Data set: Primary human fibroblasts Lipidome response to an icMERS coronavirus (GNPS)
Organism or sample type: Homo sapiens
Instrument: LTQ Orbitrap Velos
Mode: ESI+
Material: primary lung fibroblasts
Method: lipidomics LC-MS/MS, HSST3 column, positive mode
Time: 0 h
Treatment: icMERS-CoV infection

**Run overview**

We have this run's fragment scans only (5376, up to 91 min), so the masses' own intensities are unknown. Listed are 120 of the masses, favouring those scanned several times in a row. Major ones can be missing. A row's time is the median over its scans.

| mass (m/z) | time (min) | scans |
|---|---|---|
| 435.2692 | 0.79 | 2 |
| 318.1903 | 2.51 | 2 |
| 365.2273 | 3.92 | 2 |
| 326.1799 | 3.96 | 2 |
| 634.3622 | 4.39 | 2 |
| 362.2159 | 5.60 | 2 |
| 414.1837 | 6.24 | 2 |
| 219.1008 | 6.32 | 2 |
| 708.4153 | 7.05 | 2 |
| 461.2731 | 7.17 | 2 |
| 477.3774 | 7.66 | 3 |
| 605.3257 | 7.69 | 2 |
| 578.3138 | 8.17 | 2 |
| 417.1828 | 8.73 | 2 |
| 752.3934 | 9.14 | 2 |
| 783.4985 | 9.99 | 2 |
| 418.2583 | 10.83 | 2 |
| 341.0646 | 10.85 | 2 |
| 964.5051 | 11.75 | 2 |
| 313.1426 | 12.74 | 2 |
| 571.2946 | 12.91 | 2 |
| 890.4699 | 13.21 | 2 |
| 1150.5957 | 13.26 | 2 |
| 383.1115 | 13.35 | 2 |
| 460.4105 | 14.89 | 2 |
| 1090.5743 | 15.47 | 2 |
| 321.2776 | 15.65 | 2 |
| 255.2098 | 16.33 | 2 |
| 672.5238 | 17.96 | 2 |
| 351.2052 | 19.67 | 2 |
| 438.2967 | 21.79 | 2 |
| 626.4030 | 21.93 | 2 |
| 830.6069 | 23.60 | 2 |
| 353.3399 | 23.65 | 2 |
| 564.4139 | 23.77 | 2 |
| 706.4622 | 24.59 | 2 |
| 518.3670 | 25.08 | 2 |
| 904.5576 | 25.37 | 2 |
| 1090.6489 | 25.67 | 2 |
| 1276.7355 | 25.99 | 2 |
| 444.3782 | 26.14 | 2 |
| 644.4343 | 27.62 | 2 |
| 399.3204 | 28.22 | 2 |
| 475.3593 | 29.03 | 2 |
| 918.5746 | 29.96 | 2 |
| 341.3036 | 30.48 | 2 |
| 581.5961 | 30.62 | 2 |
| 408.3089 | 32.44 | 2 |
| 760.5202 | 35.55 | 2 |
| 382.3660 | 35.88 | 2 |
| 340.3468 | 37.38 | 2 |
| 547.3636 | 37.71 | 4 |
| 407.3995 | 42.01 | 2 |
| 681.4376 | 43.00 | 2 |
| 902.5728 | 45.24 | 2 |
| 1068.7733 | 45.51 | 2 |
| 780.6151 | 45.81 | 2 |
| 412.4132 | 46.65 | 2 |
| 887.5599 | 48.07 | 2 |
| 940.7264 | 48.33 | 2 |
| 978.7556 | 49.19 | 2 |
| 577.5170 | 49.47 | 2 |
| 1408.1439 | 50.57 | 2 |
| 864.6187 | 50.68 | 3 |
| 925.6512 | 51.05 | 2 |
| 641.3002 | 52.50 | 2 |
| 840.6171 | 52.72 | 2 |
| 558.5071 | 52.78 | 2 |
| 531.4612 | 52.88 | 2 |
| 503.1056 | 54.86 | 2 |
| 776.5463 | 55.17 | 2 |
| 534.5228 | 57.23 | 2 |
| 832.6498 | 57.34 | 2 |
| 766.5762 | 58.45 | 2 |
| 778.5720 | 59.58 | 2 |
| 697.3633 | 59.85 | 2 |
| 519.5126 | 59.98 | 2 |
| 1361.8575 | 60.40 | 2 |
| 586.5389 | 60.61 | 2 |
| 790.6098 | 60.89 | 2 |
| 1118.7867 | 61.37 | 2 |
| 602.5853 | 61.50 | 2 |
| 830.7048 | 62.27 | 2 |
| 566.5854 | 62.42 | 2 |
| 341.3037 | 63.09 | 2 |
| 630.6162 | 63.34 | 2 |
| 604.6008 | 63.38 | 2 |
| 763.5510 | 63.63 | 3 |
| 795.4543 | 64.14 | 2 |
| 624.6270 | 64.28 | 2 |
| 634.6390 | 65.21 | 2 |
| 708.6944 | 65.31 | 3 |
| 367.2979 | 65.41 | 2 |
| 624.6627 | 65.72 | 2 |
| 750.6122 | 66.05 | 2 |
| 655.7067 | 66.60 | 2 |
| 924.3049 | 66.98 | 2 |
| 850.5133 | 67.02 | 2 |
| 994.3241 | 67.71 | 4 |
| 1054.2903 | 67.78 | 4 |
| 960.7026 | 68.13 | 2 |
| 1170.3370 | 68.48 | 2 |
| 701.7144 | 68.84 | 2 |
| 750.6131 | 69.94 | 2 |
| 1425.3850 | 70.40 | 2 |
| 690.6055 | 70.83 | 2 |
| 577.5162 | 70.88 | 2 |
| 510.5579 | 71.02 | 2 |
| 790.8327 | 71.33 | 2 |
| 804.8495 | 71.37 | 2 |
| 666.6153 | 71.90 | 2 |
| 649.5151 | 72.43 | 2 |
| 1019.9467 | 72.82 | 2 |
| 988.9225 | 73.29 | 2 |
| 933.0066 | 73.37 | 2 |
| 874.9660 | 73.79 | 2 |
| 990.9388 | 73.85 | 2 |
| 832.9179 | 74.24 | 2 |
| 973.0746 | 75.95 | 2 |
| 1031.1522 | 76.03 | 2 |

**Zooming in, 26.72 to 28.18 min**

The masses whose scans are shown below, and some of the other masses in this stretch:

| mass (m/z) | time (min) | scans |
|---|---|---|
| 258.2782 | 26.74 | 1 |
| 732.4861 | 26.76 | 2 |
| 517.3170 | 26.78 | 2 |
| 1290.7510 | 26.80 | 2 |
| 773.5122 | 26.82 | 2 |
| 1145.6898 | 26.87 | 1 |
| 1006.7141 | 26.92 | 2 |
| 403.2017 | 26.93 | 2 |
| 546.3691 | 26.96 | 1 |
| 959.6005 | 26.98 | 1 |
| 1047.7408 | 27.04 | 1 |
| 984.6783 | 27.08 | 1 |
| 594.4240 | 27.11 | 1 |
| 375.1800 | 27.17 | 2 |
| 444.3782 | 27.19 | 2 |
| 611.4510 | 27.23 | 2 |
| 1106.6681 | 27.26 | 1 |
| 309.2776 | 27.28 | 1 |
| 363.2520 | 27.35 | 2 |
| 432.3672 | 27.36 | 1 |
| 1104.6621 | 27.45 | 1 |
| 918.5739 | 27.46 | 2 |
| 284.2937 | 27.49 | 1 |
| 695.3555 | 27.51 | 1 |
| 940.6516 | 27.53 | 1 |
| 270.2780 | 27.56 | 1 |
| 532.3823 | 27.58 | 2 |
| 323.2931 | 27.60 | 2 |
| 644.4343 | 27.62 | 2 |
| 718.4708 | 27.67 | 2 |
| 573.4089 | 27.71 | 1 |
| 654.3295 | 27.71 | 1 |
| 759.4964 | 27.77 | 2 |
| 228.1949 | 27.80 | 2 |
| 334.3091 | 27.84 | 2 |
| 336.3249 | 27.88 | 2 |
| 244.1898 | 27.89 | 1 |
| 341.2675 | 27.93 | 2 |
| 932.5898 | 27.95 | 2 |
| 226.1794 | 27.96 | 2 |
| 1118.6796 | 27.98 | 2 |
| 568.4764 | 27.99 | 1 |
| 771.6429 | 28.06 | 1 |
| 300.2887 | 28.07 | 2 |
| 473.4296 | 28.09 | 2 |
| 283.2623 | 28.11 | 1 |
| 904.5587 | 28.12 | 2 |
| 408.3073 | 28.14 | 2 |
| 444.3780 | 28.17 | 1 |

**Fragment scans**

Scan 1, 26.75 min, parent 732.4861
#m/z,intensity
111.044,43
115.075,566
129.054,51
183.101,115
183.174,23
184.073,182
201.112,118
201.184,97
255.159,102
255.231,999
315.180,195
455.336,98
Candidate ion formulas, none certain: C38H70NO12+ 0.73. Under C38H70NO12+: assigned product ions: 455.336 C26H47O6+, 315.180 C16H27O6+, 255.231 C16H31O2+, 255.159 C14H23O4+, 201.184 C12H25O2+, 201.112 C10H17O4+, 183.101 C10H15O3+, 129.054 C6H9O3+, 115.075 C6H11O2+, 111.044 C6H7O2+.

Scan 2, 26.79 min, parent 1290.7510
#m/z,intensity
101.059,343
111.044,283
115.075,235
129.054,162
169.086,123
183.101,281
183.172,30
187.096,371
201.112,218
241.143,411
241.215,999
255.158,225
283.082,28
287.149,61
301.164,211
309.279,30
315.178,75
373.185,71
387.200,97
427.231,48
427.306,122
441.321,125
Low-mass fragments fit 129.054 C6H9O3+, 115.075 C6H11O2+, 111.044 C6H7O2+, 101.059 C5H9O2+.

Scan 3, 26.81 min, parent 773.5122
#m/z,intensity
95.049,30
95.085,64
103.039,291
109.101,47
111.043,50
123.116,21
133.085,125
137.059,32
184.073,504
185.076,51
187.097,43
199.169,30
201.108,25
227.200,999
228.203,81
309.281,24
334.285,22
Low-mass fragments fit 103.039 C4H7O3+, 95.085 C7H11+.

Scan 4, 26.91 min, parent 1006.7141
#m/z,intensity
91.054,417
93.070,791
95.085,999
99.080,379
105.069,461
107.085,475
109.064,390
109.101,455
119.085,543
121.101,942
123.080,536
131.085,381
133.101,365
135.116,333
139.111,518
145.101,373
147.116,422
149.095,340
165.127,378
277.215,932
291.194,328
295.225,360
Low-mass fragments fit 147.116 C11H15+, 145.101 C11H13+, 139.111 C9H15O+, 135.116 C10H15+, 133.101 C10H13+, 131.085 C10H11+, 123.080 C8H11O+, 121.101 C9H13+, 119.085 C9H11+, 109.101 C8H13+, 109.064 C7H9O+, 107.085 C8H11+, 105.069 C8H9+, 99.080 C6H11O+, 95.085 C7H11+, 93.070 C7H9+, 91.054 C7H7+.

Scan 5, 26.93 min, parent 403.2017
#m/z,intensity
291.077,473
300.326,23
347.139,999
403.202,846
Best ion formula, uncertain: C23H32O4P+.
Possible structures for C23H31O4P [M+H]+ (probability): Cc1cc2c(c(C(C)(C)C)c1)OP(=O)(O)Oc1c(cc(C)cc1C(C)(C)C)C2: 0.46; other: 0.54
Fragment ions: 291.077 C15H16O4P+; 347.139 C19H24O4P+; 403.202 C23H32O4P+ (precursor)

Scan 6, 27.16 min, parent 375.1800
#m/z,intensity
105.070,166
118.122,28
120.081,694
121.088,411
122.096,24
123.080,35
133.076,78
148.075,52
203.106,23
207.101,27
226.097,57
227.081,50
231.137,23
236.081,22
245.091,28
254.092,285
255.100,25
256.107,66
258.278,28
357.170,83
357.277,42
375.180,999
Ion C22H23N4O2+, likely [M+H]+ of C22H22N4O2; structure open.
Possible structures for C22H22N4O2 [M+H]+ (probability): 4,6-bis[(2,4-dimethylphenyl)diazenyl]benzene-1,3-diol, Cc1ccc(N=Nc2cc(N=Nc3ccc(C)cc3C)c(O)cc2O)c(C)c1: 0.10; Cc1ccc(NN=c2ccc(=O)c(=NNc3ccc(C)cc3C)c2=O)c(C)c1: 0.10; other: 0.80
Fragment ions: 105.070 C8H9+; 120.081 C8H10N+; 121.088 C8H11N+•; 123.080 C8H11O+; 133.076 C8H9N2+; 148.075 C9H10NO+; 226.097 C13H12N3O+; 227.081 C13H11N2O2+; 254.092 C14H12N3O2+; 256.107 C14H14N3O2+; 357.170 C22H21N4O+; 375.180 C22H23N4O2+ (precursor)

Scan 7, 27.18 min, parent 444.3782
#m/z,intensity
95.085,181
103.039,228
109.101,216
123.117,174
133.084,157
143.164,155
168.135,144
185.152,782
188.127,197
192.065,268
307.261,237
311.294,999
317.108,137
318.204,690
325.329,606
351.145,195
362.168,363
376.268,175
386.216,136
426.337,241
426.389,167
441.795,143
Low-mass fragments fit 123.117 C9H15+, 109.101 C8H13+, 103.039 C4H7O3+, 95.085 C7H11+.

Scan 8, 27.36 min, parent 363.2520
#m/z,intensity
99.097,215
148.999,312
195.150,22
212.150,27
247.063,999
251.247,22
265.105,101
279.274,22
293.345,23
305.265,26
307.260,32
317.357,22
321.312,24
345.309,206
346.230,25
Ion formula C22H35O4+; adduct and structure open. A better scan would help confirm this. Much of the strong signal is not assigned to this ion.

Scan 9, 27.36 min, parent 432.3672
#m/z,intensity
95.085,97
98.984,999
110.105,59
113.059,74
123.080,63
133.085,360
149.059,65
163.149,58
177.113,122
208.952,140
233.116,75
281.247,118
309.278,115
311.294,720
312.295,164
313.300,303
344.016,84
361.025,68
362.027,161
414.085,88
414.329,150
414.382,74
Low-mass fragments fit 123.080 C8H11O+, 113.059 C6H9O2+, 95.085 C7H11+.

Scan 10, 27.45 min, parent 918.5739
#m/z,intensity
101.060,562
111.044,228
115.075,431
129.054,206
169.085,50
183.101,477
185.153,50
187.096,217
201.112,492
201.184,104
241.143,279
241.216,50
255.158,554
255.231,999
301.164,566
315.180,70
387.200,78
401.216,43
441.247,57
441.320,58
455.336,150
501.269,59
Low-mass fragments fit 129.054 C6H9O3+, 115.075 C6H11O2+, 111.044 C6H7O2+, 101.060 C5H9O2+.

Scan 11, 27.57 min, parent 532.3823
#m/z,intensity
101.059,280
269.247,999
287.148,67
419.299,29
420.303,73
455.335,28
Candidate ion formulas, none certain: C28H54NO8+ 0.84. Under C28H54NO8+: fragments: 287.148 C14H23O6+, 269.247 C17H33O2+, 101.059 C5H9O2+.

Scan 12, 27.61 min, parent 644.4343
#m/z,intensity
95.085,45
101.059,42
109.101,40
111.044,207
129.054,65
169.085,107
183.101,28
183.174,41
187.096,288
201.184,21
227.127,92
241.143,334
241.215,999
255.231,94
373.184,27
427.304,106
Candidate ion formulas, none certain: C34H62NO10+ 0.82. The first would be C34H58O10 as [M+NH4]+. Under C34H62NO10+: fragment formulas: 427.304 C24H43O6+, 255.231 C16H31O2+, 241.215 C15H29O2+, 241.143 C13H21O4+, 227.127 C12H19O4+, 187.096 C9H15O4+, 183.174 C12H23O+, 169.085 C9H13O3+, 129.054 C6H9O3+, 111.044 C6H7O2+, 109.101 C8H13+, 101.059 C5H9O2+, 95.085 C7H11+.

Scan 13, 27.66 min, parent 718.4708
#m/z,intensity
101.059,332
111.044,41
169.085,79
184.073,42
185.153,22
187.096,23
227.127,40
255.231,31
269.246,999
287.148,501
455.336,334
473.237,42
Ion C37H68NO12+, likely [M+NH4]+ of C37H64O12; structure open. Likely class: Carboxylic acids and derivatives.
Fragment ions: 101.059 C5H9O2+; 111.044 C6H7O2+; 169.085 C9H13O3+; 227.127 C12H19O4+; 269.246 C17H33O2+; 287.148 C14H23O6+; 455.336 C26H47O6+; 473.237 C23H37O10+

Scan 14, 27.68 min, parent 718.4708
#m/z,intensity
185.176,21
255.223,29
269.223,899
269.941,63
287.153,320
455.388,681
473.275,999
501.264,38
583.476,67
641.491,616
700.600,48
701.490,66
Ion formula C37H68NO12+; adduct and structure open. A better scan would help confirm this.

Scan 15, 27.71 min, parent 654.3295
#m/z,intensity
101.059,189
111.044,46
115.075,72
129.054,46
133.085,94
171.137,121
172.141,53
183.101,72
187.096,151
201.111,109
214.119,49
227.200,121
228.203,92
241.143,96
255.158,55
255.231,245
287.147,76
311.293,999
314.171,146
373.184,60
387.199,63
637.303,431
Best ion formula, uncertain: C33H54NO8P2+. The call may need more than this one scan.
Possible structures for C33H50O8P2 [M+NH4]+ (probability): CC(C)(C)c1ccc(OP2(=O)OCC3(CO2)COP(=O)(Oc2ccc(C(C)(C)C)cc2C(C)(C)C)OC3)c(C(C)(C)C)c1: 0.30; other: 0.70
Fragment ions: 101.059 C5H9O2+; 111.044 C6H7O2+; 115.075 C6H11O2+; 129.054 C6H9O3+; 171.137 C10H19O2+; 183.101 C10H15O3+; 187.096 C9H15O4+; 201.111 C10H17O4+; 214.119 C7H21NO4P+; 227.200 C14H27O2+; 241.143 C13H21O4+; 255.158 C14H23O4+; 255.231 C16H31O2+; 311.293 C20H39O2+; 637.303 C33H51O8P2+

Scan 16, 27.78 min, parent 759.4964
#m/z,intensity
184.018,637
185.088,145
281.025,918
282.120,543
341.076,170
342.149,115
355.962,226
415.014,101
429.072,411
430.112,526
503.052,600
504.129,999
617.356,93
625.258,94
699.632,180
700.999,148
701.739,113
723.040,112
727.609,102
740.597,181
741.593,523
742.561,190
Best ion formula, uncertain: C39H71N2O12+. Another ion of the same compound would help confirm this. Much of the strong signal is not assigned to this ion.

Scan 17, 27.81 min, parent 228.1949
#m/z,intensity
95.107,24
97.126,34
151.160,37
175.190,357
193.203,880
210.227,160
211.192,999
Ion formula C13H26NO2+; adduct and structure open. A better scan would help confirm this. Much of the strong signal is not assigned to this ion.

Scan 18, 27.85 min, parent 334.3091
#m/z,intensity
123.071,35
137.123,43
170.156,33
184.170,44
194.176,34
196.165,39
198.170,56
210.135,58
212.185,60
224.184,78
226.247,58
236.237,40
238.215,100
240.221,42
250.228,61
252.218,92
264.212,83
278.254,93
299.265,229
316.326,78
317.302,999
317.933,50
Best ion formula, uncertain: C22H40NO+. Much of the strong signal is not assigned to this ion.

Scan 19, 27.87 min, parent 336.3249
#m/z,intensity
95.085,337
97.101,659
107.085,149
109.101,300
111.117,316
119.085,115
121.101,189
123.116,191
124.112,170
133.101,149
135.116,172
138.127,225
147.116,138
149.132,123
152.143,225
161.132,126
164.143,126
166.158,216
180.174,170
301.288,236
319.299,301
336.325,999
Tentatively the lipid FA 22:2 amide (C22H41NO, [M+H]+).
Fragment ions: 95.085 C7H11+; 97.101 C7H13+; 107.085 C8H11+; 109.101 C8H13+; 111.117 C8H15+; 119.085 C9H11+; 121.101 C9H13+; 123.116 C9H15+; 124.112 C8H14N+; 133.101 C10H13+; 135.116 C10H15+; 138.127 C9H16N+; 147.116 C11H15+; 149.132 C11H17+; 152.143 C10H18N+; 161.132 C12H17+; 164.143 C11H18N+; 166.158 C11H20N+; 180.174 C12H22N+; 301.288 C22H37+; 319.299 C22H39O+; 336.325 C22H42NO+ (precursor)

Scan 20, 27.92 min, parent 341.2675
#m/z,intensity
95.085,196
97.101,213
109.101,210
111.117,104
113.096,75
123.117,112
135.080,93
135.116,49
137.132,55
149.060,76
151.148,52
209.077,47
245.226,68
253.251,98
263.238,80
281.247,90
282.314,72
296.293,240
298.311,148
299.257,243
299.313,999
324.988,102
Best ion formula, uncertain: C20H37O4+. Another ion of the same compound would help confirm this.

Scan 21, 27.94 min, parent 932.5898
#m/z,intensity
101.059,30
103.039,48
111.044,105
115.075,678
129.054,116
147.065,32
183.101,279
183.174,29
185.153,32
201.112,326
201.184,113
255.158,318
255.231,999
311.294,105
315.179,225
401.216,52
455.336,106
Low-mass fragments fit 129.054 C6H9O3+, 115.075 C6H11O2+, 111.044 C6H7O2+.

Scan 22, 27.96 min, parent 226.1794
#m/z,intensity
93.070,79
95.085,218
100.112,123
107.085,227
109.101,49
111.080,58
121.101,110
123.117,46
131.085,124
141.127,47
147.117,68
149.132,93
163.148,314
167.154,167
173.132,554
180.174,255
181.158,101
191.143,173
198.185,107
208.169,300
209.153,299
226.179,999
Ion formula C13H24NO2+; adduct and structure open.
Fragment ions: 93.070 C7H9+; 95.085 C7H11+; 100.112 C6H14N+; 107.085 C8H11+; 109.101 C8H13+; 111.080 C7H11O+; 121.101 C9H13+; 123.117 C9H15+; 131.085 C10H11+; 141.127 C9H17O+; 147.117 C11H15+; 149.132 C11H17+; 163.148 C12H19+; 173.132 C13H17+; 180.174 C12H22N+; 181.158 C12H21O+; 191.143 C13H19O+; 198.185 C12H24NO+; 208.169 C13H22NO+; 209.153 C13H21O2+; 226.179 C13H24NO2+ (precursor)

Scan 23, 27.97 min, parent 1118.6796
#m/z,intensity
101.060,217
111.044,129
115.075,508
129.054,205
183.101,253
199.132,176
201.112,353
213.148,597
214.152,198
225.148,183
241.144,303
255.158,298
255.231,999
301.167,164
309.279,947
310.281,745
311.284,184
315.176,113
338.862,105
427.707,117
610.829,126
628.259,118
Low-mass fragments fit 129.054 C6H9O3+, 115.075 C6H11O2+, 111.044 C6H7O2+, 101.060 C5H9O2+.

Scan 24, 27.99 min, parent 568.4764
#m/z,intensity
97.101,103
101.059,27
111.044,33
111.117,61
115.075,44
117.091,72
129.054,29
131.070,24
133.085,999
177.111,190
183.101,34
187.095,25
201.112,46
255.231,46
Tentatively CCCCCCCCCCCCCCCCOCCOCCOCCOCCOCCOCCOCCO or a related isomer (C30H62O8, [M+NH4]+). Likely class: Organooxygen compounds.
Fragment ions: 97.101 C7H13+; 111.117 C8H15+; 115.075 C6H11O2+; 117.091 C6H13O2+; 201.112 C10H17O4+; 255.231 C16H31O2+

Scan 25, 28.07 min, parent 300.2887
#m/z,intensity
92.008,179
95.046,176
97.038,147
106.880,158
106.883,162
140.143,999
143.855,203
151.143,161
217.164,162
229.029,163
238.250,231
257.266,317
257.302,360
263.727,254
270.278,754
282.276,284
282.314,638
Ion formula C18H38NO2+; adduct and structure open. A better scan would help confirm this.

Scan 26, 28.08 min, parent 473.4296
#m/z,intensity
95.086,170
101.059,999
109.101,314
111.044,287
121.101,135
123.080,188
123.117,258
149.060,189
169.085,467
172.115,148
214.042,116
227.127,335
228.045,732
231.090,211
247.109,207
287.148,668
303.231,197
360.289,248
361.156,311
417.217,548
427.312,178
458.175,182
Low-mass fragments fit 123.117 C9H15+, 123.080 C8H11O+, 121.101 C9H13+, 111.044 C6H7O2+, 109.101 C8H13+, 101.059 C5H9O2+, 95.086 C7H11+.

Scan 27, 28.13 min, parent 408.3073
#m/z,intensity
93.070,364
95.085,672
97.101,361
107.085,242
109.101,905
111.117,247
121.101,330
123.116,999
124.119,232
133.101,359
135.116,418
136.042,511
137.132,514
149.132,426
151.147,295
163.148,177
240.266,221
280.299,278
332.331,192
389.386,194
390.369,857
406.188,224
Low-mass fragments fit 163.148 C12H19+, 151.147 C11H19+, 149.132 C11H17+, 137.132 C10H17+, 135.116 C10H15+, 133.101 C10H13+, 123.116 C9H15+, 121.101 C9H13+, 111.117 C8H15+, 109.101 C8H13+, 107.085 C8H11+, 97.101 C7H13+, 95.085 C7H11+, 93.070 C7H9+.

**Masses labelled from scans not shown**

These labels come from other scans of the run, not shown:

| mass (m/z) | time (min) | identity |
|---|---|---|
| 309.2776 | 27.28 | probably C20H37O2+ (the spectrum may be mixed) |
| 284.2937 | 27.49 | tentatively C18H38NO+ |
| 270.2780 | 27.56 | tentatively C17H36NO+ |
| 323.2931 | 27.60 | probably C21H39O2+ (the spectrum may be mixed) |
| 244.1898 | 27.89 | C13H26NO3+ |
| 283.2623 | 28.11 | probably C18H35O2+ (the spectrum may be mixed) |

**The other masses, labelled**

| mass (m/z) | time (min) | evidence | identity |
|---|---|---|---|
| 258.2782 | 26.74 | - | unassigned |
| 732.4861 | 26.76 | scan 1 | unassigned |
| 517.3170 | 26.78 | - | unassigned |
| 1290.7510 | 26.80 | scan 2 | unassigned |
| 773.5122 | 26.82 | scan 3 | unassigned |
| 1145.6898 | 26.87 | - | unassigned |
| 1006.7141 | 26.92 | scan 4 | unassigned |
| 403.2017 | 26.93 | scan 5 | tentatively C23H32O4P+ |
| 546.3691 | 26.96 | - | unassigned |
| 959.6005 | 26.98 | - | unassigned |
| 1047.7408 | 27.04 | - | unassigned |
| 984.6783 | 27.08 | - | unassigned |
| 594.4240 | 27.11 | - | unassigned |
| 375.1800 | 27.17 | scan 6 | probably C22H22N4O2 [M+H]+ |
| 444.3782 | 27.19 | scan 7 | unassigned |
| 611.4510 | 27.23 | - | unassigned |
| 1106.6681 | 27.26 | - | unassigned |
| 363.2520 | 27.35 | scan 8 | probably C22H35O4+ (the spectrum may be mixed) |
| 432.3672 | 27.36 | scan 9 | unassigned |
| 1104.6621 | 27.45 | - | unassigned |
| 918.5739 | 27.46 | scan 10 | unassigned |
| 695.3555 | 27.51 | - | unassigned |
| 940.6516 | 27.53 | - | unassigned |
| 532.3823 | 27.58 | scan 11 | unassigned |
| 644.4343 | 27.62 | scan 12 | unassigned |
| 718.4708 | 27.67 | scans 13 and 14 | probably C37H64O12 [M+NH4]+ |
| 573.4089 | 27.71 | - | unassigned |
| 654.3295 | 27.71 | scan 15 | tentatively C33H54NO8P2+ |
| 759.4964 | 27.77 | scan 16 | tentatively C39H71N2O12+ (the spectrum may be mixed) |
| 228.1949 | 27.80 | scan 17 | probably C13H26NO2+ (the spectrum may be mixed) |
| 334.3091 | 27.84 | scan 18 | tentatively C22H40NO+ (the spectrum may be mixed) |
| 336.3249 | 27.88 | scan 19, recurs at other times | tentatively FA 22:2 amide, C22H41NO [M+H]+, usually a lab contaminant (perhaps background, or a peak's tail) |
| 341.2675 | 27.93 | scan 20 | tentatively C20H37O4+ |
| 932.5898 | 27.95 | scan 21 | unassigned |
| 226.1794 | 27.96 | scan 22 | C13H24NO2+ |
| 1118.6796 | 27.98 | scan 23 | unassigned |
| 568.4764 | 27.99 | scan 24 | tentatively CCCCCCCCCCCCCCCCOCCOCCOCCOCCOCCOCCOCCO or an isomer, C30H62O8 [M+NH4]+, usually a lab contaminant |
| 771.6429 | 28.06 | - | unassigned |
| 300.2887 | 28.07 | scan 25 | probably C18H38NO2+ |
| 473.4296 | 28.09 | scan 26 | unassigned |
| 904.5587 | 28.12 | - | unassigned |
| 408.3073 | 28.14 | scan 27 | unassigned |
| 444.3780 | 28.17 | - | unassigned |